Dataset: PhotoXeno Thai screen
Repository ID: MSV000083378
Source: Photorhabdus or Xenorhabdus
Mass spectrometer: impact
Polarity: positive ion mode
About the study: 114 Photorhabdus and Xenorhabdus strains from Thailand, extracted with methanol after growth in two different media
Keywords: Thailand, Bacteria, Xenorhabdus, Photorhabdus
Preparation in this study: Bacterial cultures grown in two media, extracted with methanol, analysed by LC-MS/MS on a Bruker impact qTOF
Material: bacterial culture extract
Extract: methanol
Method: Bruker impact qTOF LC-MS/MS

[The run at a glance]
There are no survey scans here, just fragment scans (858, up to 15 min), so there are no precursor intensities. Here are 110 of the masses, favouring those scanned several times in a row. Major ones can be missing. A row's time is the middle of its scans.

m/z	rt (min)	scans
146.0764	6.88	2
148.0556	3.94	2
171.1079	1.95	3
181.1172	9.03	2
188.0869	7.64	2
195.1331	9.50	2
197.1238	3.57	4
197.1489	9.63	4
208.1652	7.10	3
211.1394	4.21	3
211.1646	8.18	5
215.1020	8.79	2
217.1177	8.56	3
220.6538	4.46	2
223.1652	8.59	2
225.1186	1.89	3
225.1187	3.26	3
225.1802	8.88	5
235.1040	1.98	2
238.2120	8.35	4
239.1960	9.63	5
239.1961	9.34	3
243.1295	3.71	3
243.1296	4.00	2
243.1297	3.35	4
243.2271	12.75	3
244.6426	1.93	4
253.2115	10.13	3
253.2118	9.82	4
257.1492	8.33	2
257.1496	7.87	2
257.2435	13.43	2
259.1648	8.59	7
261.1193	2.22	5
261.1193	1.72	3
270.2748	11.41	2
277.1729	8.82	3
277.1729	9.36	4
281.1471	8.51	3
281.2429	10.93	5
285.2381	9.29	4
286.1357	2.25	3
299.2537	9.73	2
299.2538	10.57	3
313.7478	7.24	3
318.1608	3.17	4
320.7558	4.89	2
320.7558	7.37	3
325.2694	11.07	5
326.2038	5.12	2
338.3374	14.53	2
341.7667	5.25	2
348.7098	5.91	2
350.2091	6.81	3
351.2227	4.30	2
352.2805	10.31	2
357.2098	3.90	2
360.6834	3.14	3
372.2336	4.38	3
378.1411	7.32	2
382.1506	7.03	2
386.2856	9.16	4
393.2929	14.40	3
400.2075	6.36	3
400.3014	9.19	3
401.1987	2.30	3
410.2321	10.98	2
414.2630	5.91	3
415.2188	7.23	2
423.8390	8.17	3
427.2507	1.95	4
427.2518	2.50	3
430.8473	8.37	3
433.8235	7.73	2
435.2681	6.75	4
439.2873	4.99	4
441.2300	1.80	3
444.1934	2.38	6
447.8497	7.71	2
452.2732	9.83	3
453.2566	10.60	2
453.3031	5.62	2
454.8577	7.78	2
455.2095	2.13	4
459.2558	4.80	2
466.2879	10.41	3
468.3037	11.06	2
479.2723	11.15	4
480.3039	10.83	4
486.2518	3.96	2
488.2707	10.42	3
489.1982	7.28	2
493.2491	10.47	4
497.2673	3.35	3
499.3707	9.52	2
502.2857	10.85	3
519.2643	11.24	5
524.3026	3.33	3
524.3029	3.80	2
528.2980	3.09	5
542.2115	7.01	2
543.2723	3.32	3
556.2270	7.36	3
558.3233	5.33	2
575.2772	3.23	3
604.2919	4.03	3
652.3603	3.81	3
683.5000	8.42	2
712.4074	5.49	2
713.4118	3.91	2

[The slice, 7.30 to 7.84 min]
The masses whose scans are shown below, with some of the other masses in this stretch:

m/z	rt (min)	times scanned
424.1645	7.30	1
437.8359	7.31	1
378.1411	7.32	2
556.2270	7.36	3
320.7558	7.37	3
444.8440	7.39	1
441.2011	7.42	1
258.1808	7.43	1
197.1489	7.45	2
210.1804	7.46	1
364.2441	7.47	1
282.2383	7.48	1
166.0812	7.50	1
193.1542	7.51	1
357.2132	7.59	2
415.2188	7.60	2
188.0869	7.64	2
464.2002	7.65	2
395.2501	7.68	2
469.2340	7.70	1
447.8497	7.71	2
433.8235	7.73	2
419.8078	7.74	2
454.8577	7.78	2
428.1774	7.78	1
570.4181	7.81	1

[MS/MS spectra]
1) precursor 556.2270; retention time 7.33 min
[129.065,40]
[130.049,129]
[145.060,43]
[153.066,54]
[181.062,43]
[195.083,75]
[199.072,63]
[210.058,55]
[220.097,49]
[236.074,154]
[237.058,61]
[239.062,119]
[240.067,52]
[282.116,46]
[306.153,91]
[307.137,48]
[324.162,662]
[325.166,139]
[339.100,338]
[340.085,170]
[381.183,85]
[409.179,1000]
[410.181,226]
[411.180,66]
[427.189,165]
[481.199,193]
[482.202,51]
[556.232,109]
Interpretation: C25H38N3O9S+; most likely C25H37N3O9S as [M+H]+. No structure assigned. Class: Carboxylic acids and derivatives.
Fragment ions:
129.065 C5H9N2O2+
130.049 C5H8NO3+
145.060 C5H9N2O3+
153.066 C7H9N2O2+
339.100 C15H19N2O5S+
340.085 C15H18NO6S+
427.189 C20H31N2O6S+ loss of C5H7NO3
481.199 C23H33N2O7S+ loss of C2H5NO2
556.232 precursor

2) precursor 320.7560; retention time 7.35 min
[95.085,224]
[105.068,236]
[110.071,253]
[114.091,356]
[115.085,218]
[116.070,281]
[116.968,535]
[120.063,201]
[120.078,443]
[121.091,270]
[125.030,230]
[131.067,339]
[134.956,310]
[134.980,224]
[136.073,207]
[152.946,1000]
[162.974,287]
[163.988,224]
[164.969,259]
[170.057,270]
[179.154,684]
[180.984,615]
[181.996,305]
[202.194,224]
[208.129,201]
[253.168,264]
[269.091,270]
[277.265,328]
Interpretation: Low-mass fragments fit 120.063 C4H10NO3+, 116.070 C5H10NO2+, 115.085 C5H11N2O+.

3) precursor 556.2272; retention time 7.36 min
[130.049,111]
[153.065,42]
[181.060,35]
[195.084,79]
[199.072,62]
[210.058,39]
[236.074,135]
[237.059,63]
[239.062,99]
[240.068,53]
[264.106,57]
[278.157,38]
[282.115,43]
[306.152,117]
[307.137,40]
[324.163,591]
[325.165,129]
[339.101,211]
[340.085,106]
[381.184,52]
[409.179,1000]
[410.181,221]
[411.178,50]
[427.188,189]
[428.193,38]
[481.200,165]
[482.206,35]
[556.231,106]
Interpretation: C25H38N3O9S+; most likely C25H37N3O9S as [M+H]+. No structure assigned. Class: Carboxylic acids and derivatives.
Fragment ions:
130.049 C5H8NO3+
153.065 C7H9N2O2+
339.101 C15H19N2O5S+
340.085 C15H18NO6S+
427.188 C20H31N2O6S+ loss of C5H7NO3
481.200 C23H33N2O7S+ loss of C2H5NO2
556.231 precursor

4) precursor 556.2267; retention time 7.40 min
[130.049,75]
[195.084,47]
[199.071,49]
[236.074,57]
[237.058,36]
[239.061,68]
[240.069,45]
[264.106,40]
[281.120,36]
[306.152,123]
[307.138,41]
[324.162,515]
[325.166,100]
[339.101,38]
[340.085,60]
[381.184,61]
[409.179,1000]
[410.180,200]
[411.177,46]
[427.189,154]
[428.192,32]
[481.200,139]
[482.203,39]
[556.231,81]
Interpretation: C25H38N3O9S+; most likely C25H37N3O9S as [M+H]+. No structure assigned. Class: Carboxylic acids and derivatives.
Fragment ions:
130.049 C5H8NO3+
340.085 C15H18NO6S+
427.189 C20H31N2O6S+ loss of C5H7NO3
481.200 C23H33N2O7S+ loss of C2H5NO2
556.231 precursor

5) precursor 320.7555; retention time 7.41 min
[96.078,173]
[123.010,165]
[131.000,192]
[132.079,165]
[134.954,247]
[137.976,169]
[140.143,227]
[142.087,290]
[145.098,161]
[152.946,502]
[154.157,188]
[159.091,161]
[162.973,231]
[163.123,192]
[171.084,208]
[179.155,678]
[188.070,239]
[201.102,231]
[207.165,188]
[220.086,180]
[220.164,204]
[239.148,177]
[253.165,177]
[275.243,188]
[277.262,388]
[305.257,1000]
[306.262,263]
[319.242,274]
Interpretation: Not annotated.

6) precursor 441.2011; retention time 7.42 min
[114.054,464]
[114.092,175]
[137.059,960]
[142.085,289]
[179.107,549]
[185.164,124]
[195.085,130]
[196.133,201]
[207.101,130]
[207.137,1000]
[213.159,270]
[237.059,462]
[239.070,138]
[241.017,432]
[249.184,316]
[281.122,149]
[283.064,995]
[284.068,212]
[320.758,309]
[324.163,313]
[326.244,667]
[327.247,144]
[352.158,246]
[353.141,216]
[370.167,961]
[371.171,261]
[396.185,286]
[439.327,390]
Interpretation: Candidate ion formulas, none certain: C24H30ClN4O2+, score 0.16.

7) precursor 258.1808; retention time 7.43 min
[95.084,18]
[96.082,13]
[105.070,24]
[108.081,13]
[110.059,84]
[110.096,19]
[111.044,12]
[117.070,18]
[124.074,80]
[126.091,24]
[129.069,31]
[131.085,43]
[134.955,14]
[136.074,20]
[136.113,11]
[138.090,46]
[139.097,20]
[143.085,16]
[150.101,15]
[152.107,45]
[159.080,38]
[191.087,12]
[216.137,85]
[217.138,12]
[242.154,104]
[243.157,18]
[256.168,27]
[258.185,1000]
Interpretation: Low-mass fragments fit 108.081 C7H10N+, 96.082 C6H10N+. Candidate ion formulas, none certain: C17H24NO+, score 0.36.

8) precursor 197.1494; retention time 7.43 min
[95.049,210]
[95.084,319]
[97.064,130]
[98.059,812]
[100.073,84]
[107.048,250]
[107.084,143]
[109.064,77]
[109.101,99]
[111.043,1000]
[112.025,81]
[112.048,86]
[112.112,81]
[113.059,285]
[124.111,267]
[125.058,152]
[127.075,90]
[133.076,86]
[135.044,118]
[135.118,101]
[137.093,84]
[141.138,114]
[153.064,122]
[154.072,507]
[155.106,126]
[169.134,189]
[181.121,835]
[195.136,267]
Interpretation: Ion formula probably C12H21O2+.
Fragment ions:
95.049 C6H7O+ loss of C6H14O
95.084 C7H11+ loss of C5H10O2
97.064 C6H9O+ loss of C6H12O
107.048 C7H7O+
107.084 C8H11+ loss of C4H10O2
109.064 C7H9O+ loss of C5H12O
109.101 C8H13+ loss of C4H8O2
111.043 C6H7O2+ loss of C6H14
113.059 C6H9O2+ loss of C6H12
125.058 C7H9O2+ loss of C5H12
127.075 C7H11O2+ loss of C5H10
135.118 C10H15+ loss of C2H6O2
137.093 C9H13O+ loss of C3H8O
155.106 C9H15O2+ loss of C3H6
181.121 C11H17O2+ loss of CH4

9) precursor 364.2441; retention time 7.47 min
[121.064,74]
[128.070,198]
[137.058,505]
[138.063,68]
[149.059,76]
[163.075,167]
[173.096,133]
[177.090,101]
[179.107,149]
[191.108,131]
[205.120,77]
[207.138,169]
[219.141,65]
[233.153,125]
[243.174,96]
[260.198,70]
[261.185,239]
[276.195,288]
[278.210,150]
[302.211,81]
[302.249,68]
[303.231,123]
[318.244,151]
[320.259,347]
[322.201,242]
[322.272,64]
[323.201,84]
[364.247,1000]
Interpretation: Ion formula probably C21H34NO4+.
Fragment ions:
121.064 C8H9O+
128.070 C6H10NO2+
137.058 C8H9O2+
149.059 C9H9O2+
163.075 C10H11O2+
173.096 C12H13O+ loss of C9H21NO3
177.090 C11H13O2+ loss of C10H21NO2
179.107 C11H15O2+ loss of C10H19NO2
205.120 C13H17O2+ loss of C8H17NO2
207.138 C13H19O2+ loss of C8H15NO2
233.153 C15H21O2+ loss of C6H13NO2
243.174 C17H23O+ loss of C4H11NO3
260.198 C17H26NO+ loss of C4H8O3
261.185 C17H25O2+ loss of C4H9NO2
276.195 C17H26NO2+ loss of C4H8O2
278.210 C17H28NO2+ loss of C4H6O2
302.211 C19H28NO2+ loss of C2H6O2
302.249 C20H32NO+ loss of CH2O3
303.231 C20H31O2+ loss of CH3NO2
318.244 C20H32NO2+ loss of CH2O2
320.259 C20H34NO2+ loss of CO2
322.201 C18H28NO4+ loss of C3H6
364.247 precursor

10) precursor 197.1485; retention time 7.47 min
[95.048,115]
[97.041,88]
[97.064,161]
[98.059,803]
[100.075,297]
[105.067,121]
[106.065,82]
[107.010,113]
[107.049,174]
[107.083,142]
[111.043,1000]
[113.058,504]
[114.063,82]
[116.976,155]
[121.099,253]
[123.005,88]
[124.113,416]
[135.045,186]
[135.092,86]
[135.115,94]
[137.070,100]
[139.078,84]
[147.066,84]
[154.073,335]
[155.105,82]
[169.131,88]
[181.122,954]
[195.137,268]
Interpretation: No annotation.

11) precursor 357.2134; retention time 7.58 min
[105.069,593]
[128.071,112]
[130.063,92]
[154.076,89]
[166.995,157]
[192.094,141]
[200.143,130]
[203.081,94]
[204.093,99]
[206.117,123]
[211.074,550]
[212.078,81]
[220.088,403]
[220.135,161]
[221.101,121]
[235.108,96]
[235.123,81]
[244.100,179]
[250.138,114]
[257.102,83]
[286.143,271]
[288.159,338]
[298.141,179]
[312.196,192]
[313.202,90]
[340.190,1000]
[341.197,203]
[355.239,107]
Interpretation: Neutral losses: NH3 to 340.190, C3H9N to 298.141.

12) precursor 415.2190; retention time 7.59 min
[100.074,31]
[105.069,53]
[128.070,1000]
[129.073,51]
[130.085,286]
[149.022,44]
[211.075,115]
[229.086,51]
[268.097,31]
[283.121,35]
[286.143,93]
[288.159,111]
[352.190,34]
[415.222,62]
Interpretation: Candidate ion formulas, none certain: C23H31N2O5+, score 0.33.

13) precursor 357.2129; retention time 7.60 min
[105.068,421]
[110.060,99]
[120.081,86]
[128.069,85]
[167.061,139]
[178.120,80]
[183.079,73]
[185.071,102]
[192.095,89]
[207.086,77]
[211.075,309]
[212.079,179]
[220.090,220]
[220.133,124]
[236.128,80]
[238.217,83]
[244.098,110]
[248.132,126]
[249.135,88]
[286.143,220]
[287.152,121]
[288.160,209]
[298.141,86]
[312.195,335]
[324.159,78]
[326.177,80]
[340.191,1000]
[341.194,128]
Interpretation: Neutral losses: CH3NO to 312.195. Candidate ion formulas, none certain: C21H29N2O3+, score 0.09.

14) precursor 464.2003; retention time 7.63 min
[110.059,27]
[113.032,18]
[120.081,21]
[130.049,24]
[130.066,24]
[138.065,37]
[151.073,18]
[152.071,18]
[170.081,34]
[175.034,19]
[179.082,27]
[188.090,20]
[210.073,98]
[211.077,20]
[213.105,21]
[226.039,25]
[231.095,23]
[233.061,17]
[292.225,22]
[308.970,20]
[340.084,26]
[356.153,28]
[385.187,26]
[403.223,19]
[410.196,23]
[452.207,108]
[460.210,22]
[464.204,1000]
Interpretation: Low-mass fragments fit 113.032 C4H5N2O2+. Candidate ion formulas, none certain: C23H31KN5O3+, score 0.50.

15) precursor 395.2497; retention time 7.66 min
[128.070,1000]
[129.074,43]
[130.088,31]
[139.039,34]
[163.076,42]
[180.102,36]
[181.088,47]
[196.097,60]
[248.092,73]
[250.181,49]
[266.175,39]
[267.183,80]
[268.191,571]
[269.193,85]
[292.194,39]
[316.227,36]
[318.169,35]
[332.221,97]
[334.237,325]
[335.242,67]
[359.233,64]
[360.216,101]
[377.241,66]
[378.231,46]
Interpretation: Ion formula probably C21H35N2O5+.
Fragment ions:
128.070 C6H10NO2+
163.076 C10H11O2+
196.097 C10H14NO3+ loss of C11H21NO2
250.181 C15H24NO2+ loss of C6H11NO3
267.183 C18H23N2+
268.191 C15H26NO3+ loss of C6H9NO2
332.221 C20H30NO3+ loss of CH5NO2
334.237 C20H32NO3+ loss of CH3NO2
359.233 C21H31N2O3+ loss of 2 H2O
360.216 C21H30NO4+ loss of H2O + NH3
377.241 C21H33N2O4+ loss of H2O

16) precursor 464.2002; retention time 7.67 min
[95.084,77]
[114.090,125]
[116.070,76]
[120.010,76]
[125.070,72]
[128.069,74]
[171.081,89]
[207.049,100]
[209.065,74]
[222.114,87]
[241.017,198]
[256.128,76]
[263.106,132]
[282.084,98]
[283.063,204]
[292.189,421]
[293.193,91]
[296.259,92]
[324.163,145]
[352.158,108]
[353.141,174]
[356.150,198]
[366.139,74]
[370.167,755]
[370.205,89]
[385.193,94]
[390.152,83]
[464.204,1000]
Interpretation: Low-mass fragments fit 116.070 C5H10NO2+.

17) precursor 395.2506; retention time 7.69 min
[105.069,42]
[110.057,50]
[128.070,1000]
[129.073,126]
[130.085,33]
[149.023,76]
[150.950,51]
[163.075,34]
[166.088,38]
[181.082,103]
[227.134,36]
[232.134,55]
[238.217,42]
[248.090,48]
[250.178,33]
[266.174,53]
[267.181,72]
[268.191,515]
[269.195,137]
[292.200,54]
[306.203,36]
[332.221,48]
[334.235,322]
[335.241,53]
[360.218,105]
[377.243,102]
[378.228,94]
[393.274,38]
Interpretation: Ion formula probably C21H35N2O5+.
Fragment ions:
105.069 C8H9+
128.070 C6H10NO2+
149.023 C8H5O3+
181.082 C5H13N2O5+
232.134 C14H18NO2+ loss of C7H17NO3
238.217 C15H28NO+ loss of C6H7NO4
266.174 C15H24NO3+ loss of C6H11NO2
268.191 C15H26NO3+ loss of C6H9NO2
332.221 C20H30NO3+ loss of CH5NO2
334.235 C20H32NO3+ loss of CH3NO2
360.218 C21H30NO4+ loss of H2O + NH3
377.243 C21H33N2O4+ loss of H2O
378.228 C21H32NO5+ loss of NH3

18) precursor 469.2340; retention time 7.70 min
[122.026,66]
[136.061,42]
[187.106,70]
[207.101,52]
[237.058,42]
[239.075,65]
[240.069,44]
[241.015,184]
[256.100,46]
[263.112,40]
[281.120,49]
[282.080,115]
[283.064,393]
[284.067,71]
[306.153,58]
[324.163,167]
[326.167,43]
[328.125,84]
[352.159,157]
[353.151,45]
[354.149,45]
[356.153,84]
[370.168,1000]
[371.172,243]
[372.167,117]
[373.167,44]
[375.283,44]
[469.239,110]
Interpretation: Candidate ion formulas, none certain: C23H37N2O6S+, score 0.20.

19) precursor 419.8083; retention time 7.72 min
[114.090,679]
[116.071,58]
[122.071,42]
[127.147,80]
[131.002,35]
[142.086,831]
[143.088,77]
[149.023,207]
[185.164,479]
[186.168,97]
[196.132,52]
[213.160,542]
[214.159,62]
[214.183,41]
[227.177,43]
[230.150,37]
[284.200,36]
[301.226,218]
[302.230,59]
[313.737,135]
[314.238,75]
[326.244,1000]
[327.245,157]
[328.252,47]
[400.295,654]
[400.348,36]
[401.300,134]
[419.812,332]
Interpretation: Low-mass fragments fit 127.147 C9H19+, 116.071 C5H10NO2+.

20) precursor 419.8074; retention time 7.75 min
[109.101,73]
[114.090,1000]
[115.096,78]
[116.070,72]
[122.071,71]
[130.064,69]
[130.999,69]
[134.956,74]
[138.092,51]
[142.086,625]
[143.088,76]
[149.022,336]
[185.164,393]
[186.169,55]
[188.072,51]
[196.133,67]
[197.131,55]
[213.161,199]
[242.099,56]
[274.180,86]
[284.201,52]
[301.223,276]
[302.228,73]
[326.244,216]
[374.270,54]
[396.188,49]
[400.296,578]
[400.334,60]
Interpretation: Low-mass fragments fit 138.092 C8H12NO+, 116.070 C5H10NO2+.

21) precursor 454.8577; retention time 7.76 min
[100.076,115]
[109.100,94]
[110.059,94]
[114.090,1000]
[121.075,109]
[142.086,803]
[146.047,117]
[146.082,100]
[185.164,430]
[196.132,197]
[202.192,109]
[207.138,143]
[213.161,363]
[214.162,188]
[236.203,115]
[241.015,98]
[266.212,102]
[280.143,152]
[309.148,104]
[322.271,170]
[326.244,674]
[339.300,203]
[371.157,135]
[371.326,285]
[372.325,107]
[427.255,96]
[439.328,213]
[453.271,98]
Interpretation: No confident match or formula.

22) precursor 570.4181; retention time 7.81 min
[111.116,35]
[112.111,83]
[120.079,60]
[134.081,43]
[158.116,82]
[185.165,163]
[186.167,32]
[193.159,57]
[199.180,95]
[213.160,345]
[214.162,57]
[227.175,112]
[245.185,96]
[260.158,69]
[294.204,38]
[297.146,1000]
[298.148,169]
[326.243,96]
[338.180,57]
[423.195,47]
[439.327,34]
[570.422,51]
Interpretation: C29H56N5O6+; most likely C29H55N5O6 as [M+H]+. No structure assigned. Class: Carboxylic acids and derivatives. A better scan would help confirm this.
Fragment ions:
112.111 C7H14N+
120.079 C8H10N+
134.081 C5H12NO3+
158.116 C8H16NO2+
185.165 C10H21N2O+
193.159 C13H21O+
199.180 C11H23N2O+
213.160 C11H21N2O2+
245.185 C12H25N2O3+
260.158 C11H22N3O4+
326.243 C17H32N3O3+
570.422 precursor

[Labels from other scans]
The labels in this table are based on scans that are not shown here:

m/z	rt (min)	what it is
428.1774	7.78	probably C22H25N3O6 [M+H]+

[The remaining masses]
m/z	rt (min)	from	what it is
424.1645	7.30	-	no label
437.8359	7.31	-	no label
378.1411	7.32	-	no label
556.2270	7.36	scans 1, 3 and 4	probably C25H37N3O9S [M+H]+
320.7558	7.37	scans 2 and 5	no label
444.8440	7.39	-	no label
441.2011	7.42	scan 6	no label
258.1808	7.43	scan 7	no label
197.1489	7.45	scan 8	tentatively C12H21O2+
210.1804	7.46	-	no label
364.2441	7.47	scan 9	tentatively C21H34NO4+
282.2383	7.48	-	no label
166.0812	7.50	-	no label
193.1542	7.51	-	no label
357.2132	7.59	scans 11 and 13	no label
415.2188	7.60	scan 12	no label
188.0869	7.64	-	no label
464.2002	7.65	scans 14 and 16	no label
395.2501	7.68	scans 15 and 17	tentatively C21H35N2O5+
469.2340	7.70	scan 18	no label
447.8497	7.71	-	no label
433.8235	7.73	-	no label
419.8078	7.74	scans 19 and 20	no label
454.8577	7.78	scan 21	no label
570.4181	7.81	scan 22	probably C29H55N5O6 [M+H]+